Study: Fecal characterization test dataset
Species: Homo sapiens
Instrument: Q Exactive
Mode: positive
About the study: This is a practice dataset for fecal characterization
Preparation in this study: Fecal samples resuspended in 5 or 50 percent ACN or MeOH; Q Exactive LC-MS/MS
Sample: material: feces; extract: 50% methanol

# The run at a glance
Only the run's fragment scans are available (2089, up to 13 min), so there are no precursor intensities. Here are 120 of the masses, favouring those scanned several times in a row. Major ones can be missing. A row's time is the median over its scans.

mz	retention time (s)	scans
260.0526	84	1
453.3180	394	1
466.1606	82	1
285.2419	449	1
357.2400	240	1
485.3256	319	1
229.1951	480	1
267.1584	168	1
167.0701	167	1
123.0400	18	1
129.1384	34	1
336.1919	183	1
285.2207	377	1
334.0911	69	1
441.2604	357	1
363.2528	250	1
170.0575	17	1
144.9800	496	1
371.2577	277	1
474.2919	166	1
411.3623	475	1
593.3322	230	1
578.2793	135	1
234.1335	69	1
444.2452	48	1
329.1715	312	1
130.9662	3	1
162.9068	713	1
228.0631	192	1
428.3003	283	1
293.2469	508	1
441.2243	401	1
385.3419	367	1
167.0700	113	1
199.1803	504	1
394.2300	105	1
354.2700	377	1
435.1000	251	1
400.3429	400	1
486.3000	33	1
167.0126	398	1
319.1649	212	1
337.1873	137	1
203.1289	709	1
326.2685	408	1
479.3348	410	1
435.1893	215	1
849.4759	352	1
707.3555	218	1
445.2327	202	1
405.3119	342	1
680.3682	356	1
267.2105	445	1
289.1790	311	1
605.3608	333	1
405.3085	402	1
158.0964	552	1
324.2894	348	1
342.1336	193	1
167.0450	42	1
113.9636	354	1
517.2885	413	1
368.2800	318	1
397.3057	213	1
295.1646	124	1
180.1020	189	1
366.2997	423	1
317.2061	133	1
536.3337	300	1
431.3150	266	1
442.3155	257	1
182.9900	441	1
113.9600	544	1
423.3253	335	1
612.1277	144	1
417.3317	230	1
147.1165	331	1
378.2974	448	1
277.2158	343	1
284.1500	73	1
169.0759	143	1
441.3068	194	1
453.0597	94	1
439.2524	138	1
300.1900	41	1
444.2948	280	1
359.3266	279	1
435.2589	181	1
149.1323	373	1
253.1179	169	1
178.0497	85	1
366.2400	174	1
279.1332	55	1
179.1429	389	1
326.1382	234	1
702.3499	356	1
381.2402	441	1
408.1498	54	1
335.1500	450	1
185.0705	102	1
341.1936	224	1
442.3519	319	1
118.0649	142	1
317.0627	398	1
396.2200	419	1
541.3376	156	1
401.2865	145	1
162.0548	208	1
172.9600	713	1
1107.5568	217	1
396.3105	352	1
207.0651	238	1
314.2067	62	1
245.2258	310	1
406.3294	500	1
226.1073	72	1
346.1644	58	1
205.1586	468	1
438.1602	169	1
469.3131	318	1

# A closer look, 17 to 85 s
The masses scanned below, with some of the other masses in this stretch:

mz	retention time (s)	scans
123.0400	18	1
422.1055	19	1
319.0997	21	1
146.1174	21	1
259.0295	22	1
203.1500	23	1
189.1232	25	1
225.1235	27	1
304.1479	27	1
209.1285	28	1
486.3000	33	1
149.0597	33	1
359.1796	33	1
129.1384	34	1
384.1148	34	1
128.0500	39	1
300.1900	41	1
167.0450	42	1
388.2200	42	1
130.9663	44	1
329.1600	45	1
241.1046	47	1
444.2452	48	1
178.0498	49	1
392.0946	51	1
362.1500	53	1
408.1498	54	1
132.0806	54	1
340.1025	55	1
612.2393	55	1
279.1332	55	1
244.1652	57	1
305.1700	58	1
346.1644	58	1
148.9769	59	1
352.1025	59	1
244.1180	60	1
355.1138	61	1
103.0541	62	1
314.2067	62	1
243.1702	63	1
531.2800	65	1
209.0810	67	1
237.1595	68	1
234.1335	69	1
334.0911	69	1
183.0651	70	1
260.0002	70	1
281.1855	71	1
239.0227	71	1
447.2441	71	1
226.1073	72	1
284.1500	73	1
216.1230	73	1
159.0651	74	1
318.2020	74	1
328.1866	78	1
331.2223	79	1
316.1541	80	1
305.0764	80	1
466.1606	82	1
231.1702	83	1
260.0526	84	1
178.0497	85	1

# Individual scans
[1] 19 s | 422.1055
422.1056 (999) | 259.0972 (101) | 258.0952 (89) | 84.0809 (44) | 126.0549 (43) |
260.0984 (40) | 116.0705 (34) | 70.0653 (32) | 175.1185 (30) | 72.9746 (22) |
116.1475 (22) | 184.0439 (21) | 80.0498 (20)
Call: By mass alone: 126.0549 C6H8NO2+, 116.0705 C5H10NO2+, 84.0809 C5H10N+, 80.0498 C5H6N+, 70.0653 C4H8N+. Possible markers: 84.0809 (lysine or pipecolate immonium), 70.0653 (proline immonium). Formula: undetermined. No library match.

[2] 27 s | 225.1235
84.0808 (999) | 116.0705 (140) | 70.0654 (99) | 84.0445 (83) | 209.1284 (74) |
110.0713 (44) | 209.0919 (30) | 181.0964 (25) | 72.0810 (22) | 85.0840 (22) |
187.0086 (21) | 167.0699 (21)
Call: Best ion formula, uncertain: C11H17N2O3+.
Peaks: 70.0654 C4H8N+; 84.0445 C4H6NO+; 84.0808 C5H10N+; 116.0705 C5H10NO2+

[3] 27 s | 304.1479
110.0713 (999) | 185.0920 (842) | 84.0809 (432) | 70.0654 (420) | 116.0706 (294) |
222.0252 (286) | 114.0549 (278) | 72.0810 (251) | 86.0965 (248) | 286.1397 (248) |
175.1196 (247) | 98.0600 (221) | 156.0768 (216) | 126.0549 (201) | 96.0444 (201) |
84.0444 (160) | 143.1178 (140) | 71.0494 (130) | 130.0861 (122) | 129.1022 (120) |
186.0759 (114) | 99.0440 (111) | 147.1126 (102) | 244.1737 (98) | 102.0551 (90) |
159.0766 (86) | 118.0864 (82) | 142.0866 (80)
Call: By mass alone: 147.1126 C6H15N2O2+, 143.1178 C7H15N2O+, 130.0861 C6H12NO2+, 129.1022 C6H13N2O+, 118.0864 C5H12NO2+, 116.0706 C5H10NO2+, 110.0713 C5H8N3+, 102.0551 C4H8NO2+, 99.0440 C5H7O2+, 98.0600 C5H8NO+, 96.0444 C5H6NO+, 86.0965 C5H12N+, 84.0809 C5H10N+, 84.0444 C4H6NO+, 72.0810 C4H10N+, 71.0494 C4H7O+, 70.0654 C4H8N+. Possible markers: 110.0713 (histidine immonium), 86.0965 (leucine or isoleucine immonium), 84.0809 (lysine or pipecolate immonium). Formula: undetermined. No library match.

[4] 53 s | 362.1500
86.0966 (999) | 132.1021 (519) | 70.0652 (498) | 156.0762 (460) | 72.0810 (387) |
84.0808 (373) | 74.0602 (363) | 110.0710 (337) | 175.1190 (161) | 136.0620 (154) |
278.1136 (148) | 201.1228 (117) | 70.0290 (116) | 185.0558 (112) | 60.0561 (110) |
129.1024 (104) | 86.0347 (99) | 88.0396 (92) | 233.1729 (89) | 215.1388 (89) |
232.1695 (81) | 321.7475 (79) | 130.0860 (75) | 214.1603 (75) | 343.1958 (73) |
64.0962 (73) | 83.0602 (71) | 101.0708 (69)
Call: By mass alone: 156.0762 C6H10N3O2+, 136.0620 C5H6N5+, 132.1021 C6H14NO2+, 130.0860 C6H12NO2+, 129.1024 C6H13N2O+, 110.0710 C5H8N3+, 101.0708 C4H9N2O+, 88.0396 C3H6NO2+, 86.0966 C5H12N+, 84.0808 C5H10N+, 83.0602 C4H7N2+, 74.0602 C3H8NO+, 72.0810 C4H10N+, 70.0652 C4H8N+, 70.0290 C3H4NO+. Possible markers: 136.0620 (protonated adenine), 110.0710 (histidine immonium), 86.0966 (leucine or isoleucine immonium). Formula: undetermined. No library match.

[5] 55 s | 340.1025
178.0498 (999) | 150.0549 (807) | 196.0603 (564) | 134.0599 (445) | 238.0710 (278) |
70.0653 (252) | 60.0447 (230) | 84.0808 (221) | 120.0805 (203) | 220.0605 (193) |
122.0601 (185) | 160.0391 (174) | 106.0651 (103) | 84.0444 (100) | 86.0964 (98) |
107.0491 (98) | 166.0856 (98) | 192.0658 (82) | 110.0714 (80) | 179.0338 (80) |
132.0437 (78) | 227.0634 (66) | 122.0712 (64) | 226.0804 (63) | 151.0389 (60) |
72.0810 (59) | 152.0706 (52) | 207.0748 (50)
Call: Ion formula C15H18NO8+; adduct and structure open.
Peaks: 60.0447 C2H6NO+; 70.0653 C4H8N+; 72.0810 C4H10N+; 84.0444 C4H6NO+; 84.0808 C5H10N+; 86.0964 C5H12N+; 106.0651 C7H8N+; 107.0491 C7H7O+; 120.0805 C8H10N+; 122.0601 C7H8NO+; 132.0437 C8H6NO+; 134.0599 C8H8NO+; 150.0549 C8H8NO2+; 151.0389 C8H7O3+; 152.0706 C8H10NO2+; 160.0391 C9H6NO2+; 166.0856 C9H12NO2+; 178.0498 C9H8NO3+; 179.0338 C9H7O4+; 192.0658 C10H10NO3+; 196.0603 C9H10NO4+; 220.0605 C11H10NO4+; 238.0710 C11H12NO5+

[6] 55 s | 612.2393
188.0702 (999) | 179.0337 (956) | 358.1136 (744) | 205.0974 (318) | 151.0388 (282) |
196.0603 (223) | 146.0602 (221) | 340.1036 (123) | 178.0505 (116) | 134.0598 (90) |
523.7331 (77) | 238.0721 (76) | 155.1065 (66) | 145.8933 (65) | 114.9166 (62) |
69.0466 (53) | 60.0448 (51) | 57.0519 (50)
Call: By mass alone: 155.1065 C9H15O2+, 60.0448 C2H6NO+. Formula: undetermined. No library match.

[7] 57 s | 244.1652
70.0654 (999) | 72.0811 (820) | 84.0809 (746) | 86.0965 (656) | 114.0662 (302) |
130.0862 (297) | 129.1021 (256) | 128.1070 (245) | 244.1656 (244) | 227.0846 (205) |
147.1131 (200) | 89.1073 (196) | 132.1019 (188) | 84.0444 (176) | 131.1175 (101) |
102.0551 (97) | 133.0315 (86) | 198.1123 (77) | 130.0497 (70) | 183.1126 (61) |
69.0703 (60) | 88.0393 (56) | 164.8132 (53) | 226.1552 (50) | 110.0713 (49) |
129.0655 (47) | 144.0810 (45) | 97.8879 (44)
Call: Likely formula C11H21N3O3 ([M+H]+, ion C11H22N3O3+). Likely class: Carboxylic acids and derivatives.
Peaks: 69.0703 C5H9+; 70.0654 C4H8N+; 72.0811 C4H10N+; 84.0444 C4H6NO+; 84.0809 C5H10N+; 86.0965 C5H12N+; 88.0393 C3H6NO2+; 89.1073 C4H13N2+; 102.0551 C4H8NO2+; 110.0713 C5H8N3+; 114.0662 C4H8N3O+; 128.1070 C7H14NO+; 129.0655 C5H9N2O2+; 129.1021 C6H13N2O+; 130.0497 C5H8NO3+; 130.0862 C6H12NO2+; 131.1175 C6H15N2O+; 132.1019 C6H14NO2+; 144.0810 C10H10N+; 147.1131 C6H15N2O2+; 183.1126 C9H15N2O2+; 198.1123 C10H16NO3+; 226.1552 C11H20N3O2+; 244.1656 C11H22N3O3+ (precursor)

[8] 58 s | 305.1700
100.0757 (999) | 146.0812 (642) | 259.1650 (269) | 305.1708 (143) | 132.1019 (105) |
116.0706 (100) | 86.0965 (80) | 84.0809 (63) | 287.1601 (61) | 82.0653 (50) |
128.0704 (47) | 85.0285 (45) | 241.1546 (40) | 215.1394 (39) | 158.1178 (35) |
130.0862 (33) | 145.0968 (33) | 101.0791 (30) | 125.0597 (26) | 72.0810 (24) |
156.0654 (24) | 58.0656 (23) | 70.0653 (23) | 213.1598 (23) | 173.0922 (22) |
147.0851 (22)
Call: Likely formula C13H24N2O6 ([M+H]+, ion C13H25N2O6+). Likely class: Carboxylic acids and derivatives.
Peaks: 82.0653 C5H8N+; 84.0809 C5H10N+; 85.0285 C4H5O2+; 86.0965 C5H12N+; 100.0757 C5H10NO+; 116.0706 C5H10NO2+; 128.0704 C6H10NO2+; 132.1019 C6H14NO2+; 146.0812 C6H12NO3+; 259.1650 C12H23N2O4+; 287.1601 C13H23N2O5+; 305.1708 C13H25N2O6+ (precursor)
Chance of each structure for C13H24N2O6 [M+H]+: CCC(C)C(NC(=O)C(NC(C)C(=O)O)C(C)O)C(=O)O (in silico): 0.05; CCC(C)C(NC(=O)C(C)NC(C(=O)O)C(C)O)C(=O)O (in silico): 0.05; something else: 0.90

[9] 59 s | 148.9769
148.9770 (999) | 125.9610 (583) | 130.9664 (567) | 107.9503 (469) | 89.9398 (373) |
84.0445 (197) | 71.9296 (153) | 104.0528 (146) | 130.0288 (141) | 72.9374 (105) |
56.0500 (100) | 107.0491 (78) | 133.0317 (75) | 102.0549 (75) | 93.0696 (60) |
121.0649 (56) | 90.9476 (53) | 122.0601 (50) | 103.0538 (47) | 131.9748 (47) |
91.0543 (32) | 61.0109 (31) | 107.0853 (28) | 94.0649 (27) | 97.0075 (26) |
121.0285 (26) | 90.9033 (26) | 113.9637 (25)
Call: Likely iron adduct ion: FeC2H7NO3+.

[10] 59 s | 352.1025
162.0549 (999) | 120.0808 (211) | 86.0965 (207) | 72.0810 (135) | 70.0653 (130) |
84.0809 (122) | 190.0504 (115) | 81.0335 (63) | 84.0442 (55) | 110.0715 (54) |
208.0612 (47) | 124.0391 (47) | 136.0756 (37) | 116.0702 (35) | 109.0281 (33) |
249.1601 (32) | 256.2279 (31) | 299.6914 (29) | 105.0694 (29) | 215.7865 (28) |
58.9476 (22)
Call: Ion formula C16H18NO8+; adduct and structure open.
Peaks: 70.0653 C4H8N+; 72.0810 C4H10N+; 81.0335 C5H5O+; 84.0442 C4H6NO+; 84.0809 C5H10N+; 86.0965 C5H12N+; 120.0808 C8H10N+; 124.0391 C6H6NO2+; 162.0549 C9H8NO2+; 190.0504 C10H8NO3+; 208.0612 C10H10NO4+

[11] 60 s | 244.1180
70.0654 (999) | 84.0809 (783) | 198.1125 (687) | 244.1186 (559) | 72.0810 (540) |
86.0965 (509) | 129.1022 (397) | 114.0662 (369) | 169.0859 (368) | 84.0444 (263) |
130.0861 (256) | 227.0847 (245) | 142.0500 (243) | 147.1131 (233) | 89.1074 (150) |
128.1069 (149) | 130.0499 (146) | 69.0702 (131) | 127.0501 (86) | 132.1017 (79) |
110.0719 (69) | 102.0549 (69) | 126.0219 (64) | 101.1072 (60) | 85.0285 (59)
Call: Ion formula C11H18NO5+; adduct and structure open. Likely class: Carboxylic acids and derivatives.
Peaks: 69.0702 C5H9+; 70.0654 C4H8N+; 72.0810 C4H10N+; 84.0444 C4H6NO+; 84.0809 C5H10N+; 85.0285 C4H5O2+; 86.0965 C5H12N+; 102.0549 C4H8NO2+; 128.1069 C7H14NO+; 130.0499 C5H8NO3+; 130.0861 C6H12NO2+; 132.1017 C6H14NO2+; 142.0500 C6H8NO3+; 169.0859 C9H13O3+; 198.1125 C10H16NO3+; 244.1186 C11H18NO5+ (precursor)

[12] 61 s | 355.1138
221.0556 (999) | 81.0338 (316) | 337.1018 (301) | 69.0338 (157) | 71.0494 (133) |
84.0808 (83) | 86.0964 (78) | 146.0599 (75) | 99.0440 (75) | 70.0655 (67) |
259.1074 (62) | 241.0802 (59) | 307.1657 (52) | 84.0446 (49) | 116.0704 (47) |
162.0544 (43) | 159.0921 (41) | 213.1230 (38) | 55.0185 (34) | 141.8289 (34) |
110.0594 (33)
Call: Likely formula C15H18N2O8 ([M+H]+, ion C15H19N2O8+).
Peaks: 69.0338 C4H5O+; 70.0655 C4H8N+; 71.0494 C4H7O+; 81.0338 C5H5O+; 84.0446 C4H6NO+; 84.0808 C5H10N+; 86.0964 C5H12N+; 99.0440 C5H7O2+; 116.0704 C5H10NO2+; 146.0599 C9H8NO+; 159.0921 C10H11N2+; 162.0544 C9H8NO2+; 221.0556 C10H9N2O4+; 259.1074 C14H15N2O3+; 337.1018 C15H17N2O7+

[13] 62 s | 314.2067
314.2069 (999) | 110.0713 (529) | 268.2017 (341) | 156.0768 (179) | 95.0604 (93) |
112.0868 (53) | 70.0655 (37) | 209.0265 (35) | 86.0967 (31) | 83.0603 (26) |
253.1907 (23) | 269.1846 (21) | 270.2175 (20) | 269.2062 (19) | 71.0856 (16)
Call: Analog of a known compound (CCCCCCCCC(=O)NC(Cc1c[nH]cn1)C(=O)O); mass difference +18.0106, +H2O. That gives C15H28N3O4+. Reads as water added: a hydrated form, or a less dehydrated ion of the same compound. The link is tentative.
Peaks: 70.0655 C4H8N+; 83.0603 C4H7N2+; 86.0967 C5H12N+; 95.0604 C5H7N2+; 110.0713 C5H8N3+; 112.0868 C5H10N3+; 156.0768 C6H10N3O2+; 253.1907 C14H25N2O2+; 268.2017 C14H26N3O2+; 270.2175 C14H28N3O2+; 314.2069 C15H28N3O4+ (precursor)

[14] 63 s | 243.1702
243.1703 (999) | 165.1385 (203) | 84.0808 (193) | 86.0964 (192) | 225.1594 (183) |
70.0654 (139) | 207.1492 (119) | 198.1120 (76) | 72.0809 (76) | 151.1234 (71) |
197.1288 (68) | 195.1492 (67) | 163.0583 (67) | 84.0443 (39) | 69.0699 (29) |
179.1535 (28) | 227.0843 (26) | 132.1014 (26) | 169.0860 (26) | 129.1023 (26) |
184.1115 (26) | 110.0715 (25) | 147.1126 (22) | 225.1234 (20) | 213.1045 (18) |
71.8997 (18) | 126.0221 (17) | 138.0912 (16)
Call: Ion formula C12H23N2O3+; adduct and structure open.
Peaks: 69.0699 C5H9+; 70.0654 C4H8N+; 72.0809 C4H10N+; 84.0443 C4H6NO+; 84.0808 C5H10N+; 86.0964 C5H12N+; 129.1023 C6H13N2O+; 132.1014 C6H14NO2+; 138.0912 C8H12NO+; 147.1126 C6H15N2O2+; 151.1234 C9H15N2+; 165.1385 C10H17N2+; 169.0860 C9H13O3+; 179.1535 C11H19N2+; 195.1492 C11H19N2O+; 197.1288 C10H17N2O2+; 198.1120 C10H16NO3+; 207.1492 C12H19N2O+; 225.1594 C12H21N2O2+; 243.1703 C12H23N2O3+ (precursor)

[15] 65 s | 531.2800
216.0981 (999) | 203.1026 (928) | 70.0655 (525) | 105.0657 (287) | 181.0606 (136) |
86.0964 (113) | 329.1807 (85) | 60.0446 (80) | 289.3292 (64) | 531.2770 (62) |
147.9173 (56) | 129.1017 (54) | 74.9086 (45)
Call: By mass alone: 105.0657 C3H9N2O2+, 86.0964 C5H12N+, 70.0655 C4H8N+, 60.0446 C2H6NO+. Possible markers: 70.0655 (proline immonium). Ranked ion formulas (unconfirmed): C27H39N4O7+ 0.10. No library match.

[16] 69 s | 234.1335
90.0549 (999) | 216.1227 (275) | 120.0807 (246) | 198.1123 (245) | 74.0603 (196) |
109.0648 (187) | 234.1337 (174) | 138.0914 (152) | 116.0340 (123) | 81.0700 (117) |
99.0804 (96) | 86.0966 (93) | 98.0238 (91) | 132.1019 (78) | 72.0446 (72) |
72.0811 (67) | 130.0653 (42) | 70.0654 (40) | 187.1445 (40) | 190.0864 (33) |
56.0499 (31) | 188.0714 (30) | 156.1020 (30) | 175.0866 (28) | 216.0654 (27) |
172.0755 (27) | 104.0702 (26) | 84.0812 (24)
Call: Likely formula C10H19NO5 ([M+H]+, ion C10H20NO5+).
Peaks: 72.0446 C3H6NO+; 72.0811 C4H10N+; 74.0603 C3H8NO+; 81.0700 C6H9+; 86.0966 C5H12N+; 90.0549 C3H8NO2+; 98.0238 C4H4NO2+; 99.0804 C6H11O+; 109.0648 C7H9O+; 116.0340 C4H6NO3+; 120.0807 C8H10N+; 130.0653 C9H8N+; 132.1019 C6H14NO2+; 138.0914 C8H12NO+; 198.1123 C10H16NO3+; 216.1227 C10H18NO4+; 234.1337 C10H20NO5+ (precursor)
Chance of each structure for C10H19NO5 [M+H]+: CC(O)C(C)(C)C(O)C(=O)NCCC(=O)O: 0.20; CCC(C)(CO)C(O)C(=O)NCCC(=O)O (in silico): 0.10; CC(C)(CCO)C(O)C(=O)NCCC(=O)O: 0.03; something else: 0.67

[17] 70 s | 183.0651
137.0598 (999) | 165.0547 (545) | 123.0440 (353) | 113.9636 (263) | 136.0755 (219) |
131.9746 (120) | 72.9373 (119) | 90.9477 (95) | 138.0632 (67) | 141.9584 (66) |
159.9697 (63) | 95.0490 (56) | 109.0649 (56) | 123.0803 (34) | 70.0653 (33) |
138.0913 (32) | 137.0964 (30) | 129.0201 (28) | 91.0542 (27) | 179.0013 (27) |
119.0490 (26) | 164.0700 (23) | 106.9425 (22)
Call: Likely formula C9H10O4 ([M+H]+, ion C9H11O4+).
Peaks: 95.0490 C6H7O+; 109.0649 C7H9O+; 123.0440 C7H7O2+; 137.0598 C8H9O2+; 165.0547 C9H9O3+
Chance of each structure for C9H10O4 [M+H]+: Hydroxyphenyllactic acid, O=C(O)C(O)Cc1ccc(O)cc1: 0.11; 3,5-Dihydroxyphenylpropionoic acid, O=C(O)CCc1cc(O)cc(O)c1: 0.08; O=C(O)CCc1ccc(O)cc1O: 0.06; Dihydrocaffeic acid, O=C(O)CCc1ccc(O)c(O)c1: 0.05; Dictyofuran A, Cc1cc2c(o1)CC(O)C(O)C2=O: 0.04; something else: 0.66

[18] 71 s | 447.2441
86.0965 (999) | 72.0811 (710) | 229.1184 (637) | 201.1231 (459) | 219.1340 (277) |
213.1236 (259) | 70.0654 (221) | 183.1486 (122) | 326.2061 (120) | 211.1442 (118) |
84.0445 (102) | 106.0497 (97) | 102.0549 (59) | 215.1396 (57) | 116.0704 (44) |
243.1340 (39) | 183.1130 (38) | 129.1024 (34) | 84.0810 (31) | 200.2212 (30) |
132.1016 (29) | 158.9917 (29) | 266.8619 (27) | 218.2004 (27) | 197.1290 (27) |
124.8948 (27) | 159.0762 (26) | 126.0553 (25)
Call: Likely formula C19H34N4O8 ([M+H]+, ion C19H35N4O8+). Likely class: Polypeptides.
Peaks: 70.0654 C4H8N+; 72.0811 C4H10N+; 84.0445 C4H6NO+; 86.0965 C5H12N+; 102.0549 C4H8NO2+; 106.0497 C3H8NO3+; 116.0704 C5H10NO2+; 183.1486 C10H19N2O+; 201.1231 C9H17N2O3+; 211.1442 C11H19N2O2+; 213.1236 C10H17N2O3+; 215.1396 C10H19N2O3+; 219.1340 C9H19N2O4+; 229.1184 C10H17N2O4+
Chance of each structure for C19H34N4O8 [M+H]+: CCC(C)C(NC(=O)C(CCC(=O)O)NC(=O)C(N)C(C)C)C(=O)NC(CO)C(=O)O (in silico): 0.16; something else: 0.84

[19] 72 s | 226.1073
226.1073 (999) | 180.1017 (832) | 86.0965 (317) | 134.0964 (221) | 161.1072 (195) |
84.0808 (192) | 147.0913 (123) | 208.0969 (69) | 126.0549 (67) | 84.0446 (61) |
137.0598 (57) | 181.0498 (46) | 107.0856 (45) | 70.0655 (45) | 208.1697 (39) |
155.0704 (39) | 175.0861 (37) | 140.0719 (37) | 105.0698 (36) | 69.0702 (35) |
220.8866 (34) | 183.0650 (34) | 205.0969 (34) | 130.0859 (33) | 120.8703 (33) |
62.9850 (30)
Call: Likely formula C11H15NO4 ([M+H]+, ion C11H16NO4+). Likely class: Carboxylic acids and derivatives.
Peaks: 69.0702 C5H9+; 70.0655 C4H8N+; 84.0446 C4H6NO+; 84.0808 C5H10N+; 86.0965 C5H12N+; 105.0698 C8H9+; 107.0856 C8H11+; 126.0549 C6H8NO2+; 130.0859 C6H12NO2+; 134.0964 C9H12N+; 137.0598 C8H9O2+; 155.0704 C8H11O3+; 180.1017 C10H14NO2+; 181.0498 C9H9O4+; 183.0650 C9H11O4+; 208.0969 C11H14NO3+; 226.1073 C11H16NO4+ (precursor)

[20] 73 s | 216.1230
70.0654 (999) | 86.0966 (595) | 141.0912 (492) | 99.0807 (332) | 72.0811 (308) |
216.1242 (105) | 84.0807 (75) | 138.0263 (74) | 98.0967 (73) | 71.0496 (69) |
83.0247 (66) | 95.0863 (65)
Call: Appears at about the same time as scan 16, and the two masses fit one molecule, C10H19NO5, as [M+H]+ there and [M+H-H2O]+ here. So this ion is probably C10H18NO4+.
Peaks: 70.0654 C4H8N+; 71.0496 C4H7O+; 72.0811 C4H10N+; 84.0807 C5H10N+; 86.0966 C5H12N+; 95.0863 C7H11+; 98.0967 C6H12N+; 99.0807 C6H11O+; 141.0912 C8H13O2+; 216.1242 C10H18NO4+ (precursor)

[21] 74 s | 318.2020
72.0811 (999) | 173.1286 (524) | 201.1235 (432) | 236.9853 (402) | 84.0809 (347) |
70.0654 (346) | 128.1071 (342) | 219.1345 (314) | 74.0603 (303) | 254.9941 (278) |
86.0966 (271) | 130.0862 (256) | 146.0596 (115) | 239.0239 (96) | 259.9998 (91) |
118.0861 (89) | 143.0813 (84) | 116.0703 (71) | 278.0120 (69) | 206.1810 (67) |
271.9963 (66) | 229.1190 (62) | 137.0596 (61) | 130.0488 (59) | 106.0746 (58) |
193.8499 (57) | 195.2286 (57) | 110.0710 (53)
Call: Likely formula C14H27N3O5 ([M+H]+, ion C14H28N3O5+).
Peaks: 70.0654 C4H8N+; 72.0811 C4H10N+; 74.0603 C3H8NO+; 84.0809 C5H10N+; 86.0966 C5H12N+; 110.0710 C5H8N3+; 116.0703 C5H10NO2+; 118.0861 C5H12NO2+; 128.1071 C7H14NO+; 130.0862 C6H12NO2+; 137.0596 C8H9O2+; 143.0813 C6H11N2O2+; 146.0596 C9H8NO+; 173.1286 C8H17N2O2+; 201.1235 C9H17N2O3+; 219.1345 C9H19N2O4+; 229.1190 C10H17N2O4+
Chance of each structure for C14H27N3O5 [M+H]+: Val-Thr-Val, CC(C)C(N)C(=O)NC(C(=O)NC(C(=O)O)C(C)C)C(C)O: 0.49; something else: 0.51

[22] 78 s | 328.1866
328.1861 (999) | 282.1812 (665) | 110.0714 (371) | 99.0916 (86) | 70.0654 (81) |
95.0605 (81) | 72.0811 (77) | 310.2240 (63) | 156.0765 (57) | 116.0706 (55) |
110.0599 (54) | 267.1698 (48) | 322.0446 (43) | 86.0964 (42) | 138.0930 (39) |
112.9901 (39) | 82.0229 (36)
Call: Likely formula C15H25N3O5 ([M+H]+, ion C15H26N3O5+). Likely class: Carboxylic acids and derivatives.
Peaks: 70.0654 C4H8N+; 72.0811 C4H10N+; 86.0964 C5H12N+; 95.0605 C5H7N2+; 99.0916 C5H11N2+; 110.0599 C6H8NO+; 110.0714 C5H8N3+; 116.0706 C5H10NO2+; 156.0765 C6H10N3O2+; 267.1698 C14H23N2O3+; 282.1812 C14H24N3O3+; 328.1861 C15H26N3O5+ (precursor)
Chance of each structure for C15H25N3O5 [M+H]+: O=C(CCCCCCC(O)CO)NC(Cc1cnc[nH]1)C(=O)O (in silico): 0.11; something else: 0.89

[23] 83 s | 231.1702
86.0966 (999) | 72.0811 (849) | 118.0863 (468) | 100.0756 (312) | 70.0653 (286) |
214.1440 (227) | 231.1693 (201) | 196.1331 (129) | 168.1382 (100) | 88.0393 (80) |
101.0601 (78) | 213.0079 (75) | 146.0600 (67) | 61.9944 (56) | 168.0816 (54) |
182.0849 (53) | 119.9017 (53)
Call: Likely formula C11H22N2O3 ([M+H]+, ion C11H23N2O3+). Likely class: Carboxylic acids and derivatives.
Peaks: 70.0653 C4H8N+; 72.0811 C4H10N+; 86.0966 C5H12N+; 88.0393 C3H6NO2+; 100.0756 C5H10NO+; 101.0601 C5H9O2+; 118.0863 C5H12NO2+; 168.1382 C10H18NO+; 196.1331 C11H18NO2+; 214.1440 C11H20NO3+; 231.1693 C11H23N2O3+ (precursor)

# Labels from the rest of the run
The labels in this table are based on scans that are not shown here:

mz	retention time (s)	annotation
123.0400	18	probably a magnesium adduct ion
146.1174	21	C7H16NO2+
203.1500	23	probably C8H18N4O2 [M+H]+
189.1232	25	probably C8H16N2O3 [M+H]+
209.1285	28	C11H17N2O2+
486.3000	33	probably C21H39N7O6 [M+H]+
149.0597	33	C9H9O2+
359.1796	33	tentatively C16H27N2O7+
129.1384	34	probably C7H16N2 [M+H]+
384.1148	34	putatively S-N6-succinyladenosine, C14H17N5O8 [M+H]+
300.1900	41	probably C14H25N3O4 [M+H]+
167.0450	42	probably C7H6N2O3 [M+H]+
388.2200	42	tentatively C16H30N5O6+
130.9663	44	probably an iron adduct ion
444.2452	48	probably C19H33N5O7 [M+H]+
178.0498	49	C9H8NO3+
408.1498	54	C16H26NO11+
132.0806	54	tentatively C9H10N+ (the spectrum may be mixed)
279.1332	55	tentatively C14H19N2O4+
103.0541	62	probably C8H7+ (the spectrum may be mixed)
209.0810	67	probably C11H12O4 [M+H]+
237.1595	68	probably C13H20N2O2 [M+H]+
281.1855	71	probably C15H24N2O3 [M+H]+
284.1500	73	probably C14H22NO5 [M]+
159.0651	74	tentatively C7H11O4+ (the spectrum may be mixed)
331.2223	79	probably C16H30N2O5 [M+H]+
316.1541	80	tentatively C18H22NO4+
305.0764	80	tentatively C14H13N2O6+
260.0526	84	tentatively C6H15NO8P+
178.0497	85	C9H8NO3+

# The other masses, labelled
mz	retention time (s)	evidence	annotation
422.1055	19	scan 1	unlabelled
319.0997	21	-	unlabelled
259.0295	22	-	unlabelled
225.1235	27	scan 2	tentatively C11H17N2O3+
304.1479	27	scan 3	unlabelled
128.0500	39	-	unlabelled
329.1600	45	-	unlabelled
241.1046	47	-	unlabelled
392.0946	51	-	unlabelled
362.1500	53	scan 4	unlabelled
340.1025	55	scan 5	C15H18NO8+
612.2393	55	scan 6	unlabelled
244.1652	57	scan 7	probably C11H21N3O3 [M+H]+
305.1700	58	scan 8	probably C13H24N2O6 [M+H]+
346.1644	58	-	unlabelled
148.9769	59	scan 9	probably an iron adduct ion
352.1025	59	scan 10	C16H18NO8+
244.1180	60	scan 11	C11H18NO5+
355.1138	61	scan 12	probably C15H18N2O8 [M+H]+
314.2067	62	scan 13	C15H28N3O4+
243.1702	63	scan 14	C12H23N2O3+
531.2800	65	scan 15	unlabelled
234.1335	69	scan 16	probably C10H19NO5 [M+H]+
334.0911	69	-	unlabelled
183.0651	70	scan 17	probably C9H10O4 [M+H]+
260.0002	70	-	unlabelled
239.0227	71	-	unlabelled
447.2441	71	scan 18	probably C19H34N4O8 [M+H]+
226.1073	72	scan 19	probably C11H15NO4 [M+H]+
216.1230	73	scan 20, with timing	probably [M+H-H2O]+ of the molecule that gives 234.1335 (C10H19NO5)
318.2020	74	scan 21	probably C14H27N3O5 [M+H]+
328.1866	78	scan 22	probably C15H25N3O5 [M+H]+
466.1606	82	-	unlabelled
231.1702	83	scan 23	probably C11H22N2O3 [M+H]+

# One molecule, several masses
- At 69 s, 2 masses probably come from one molecule, C10H19NO5: 234.1335 [M+H]+ and 216.1230 [M+H-H2O]+.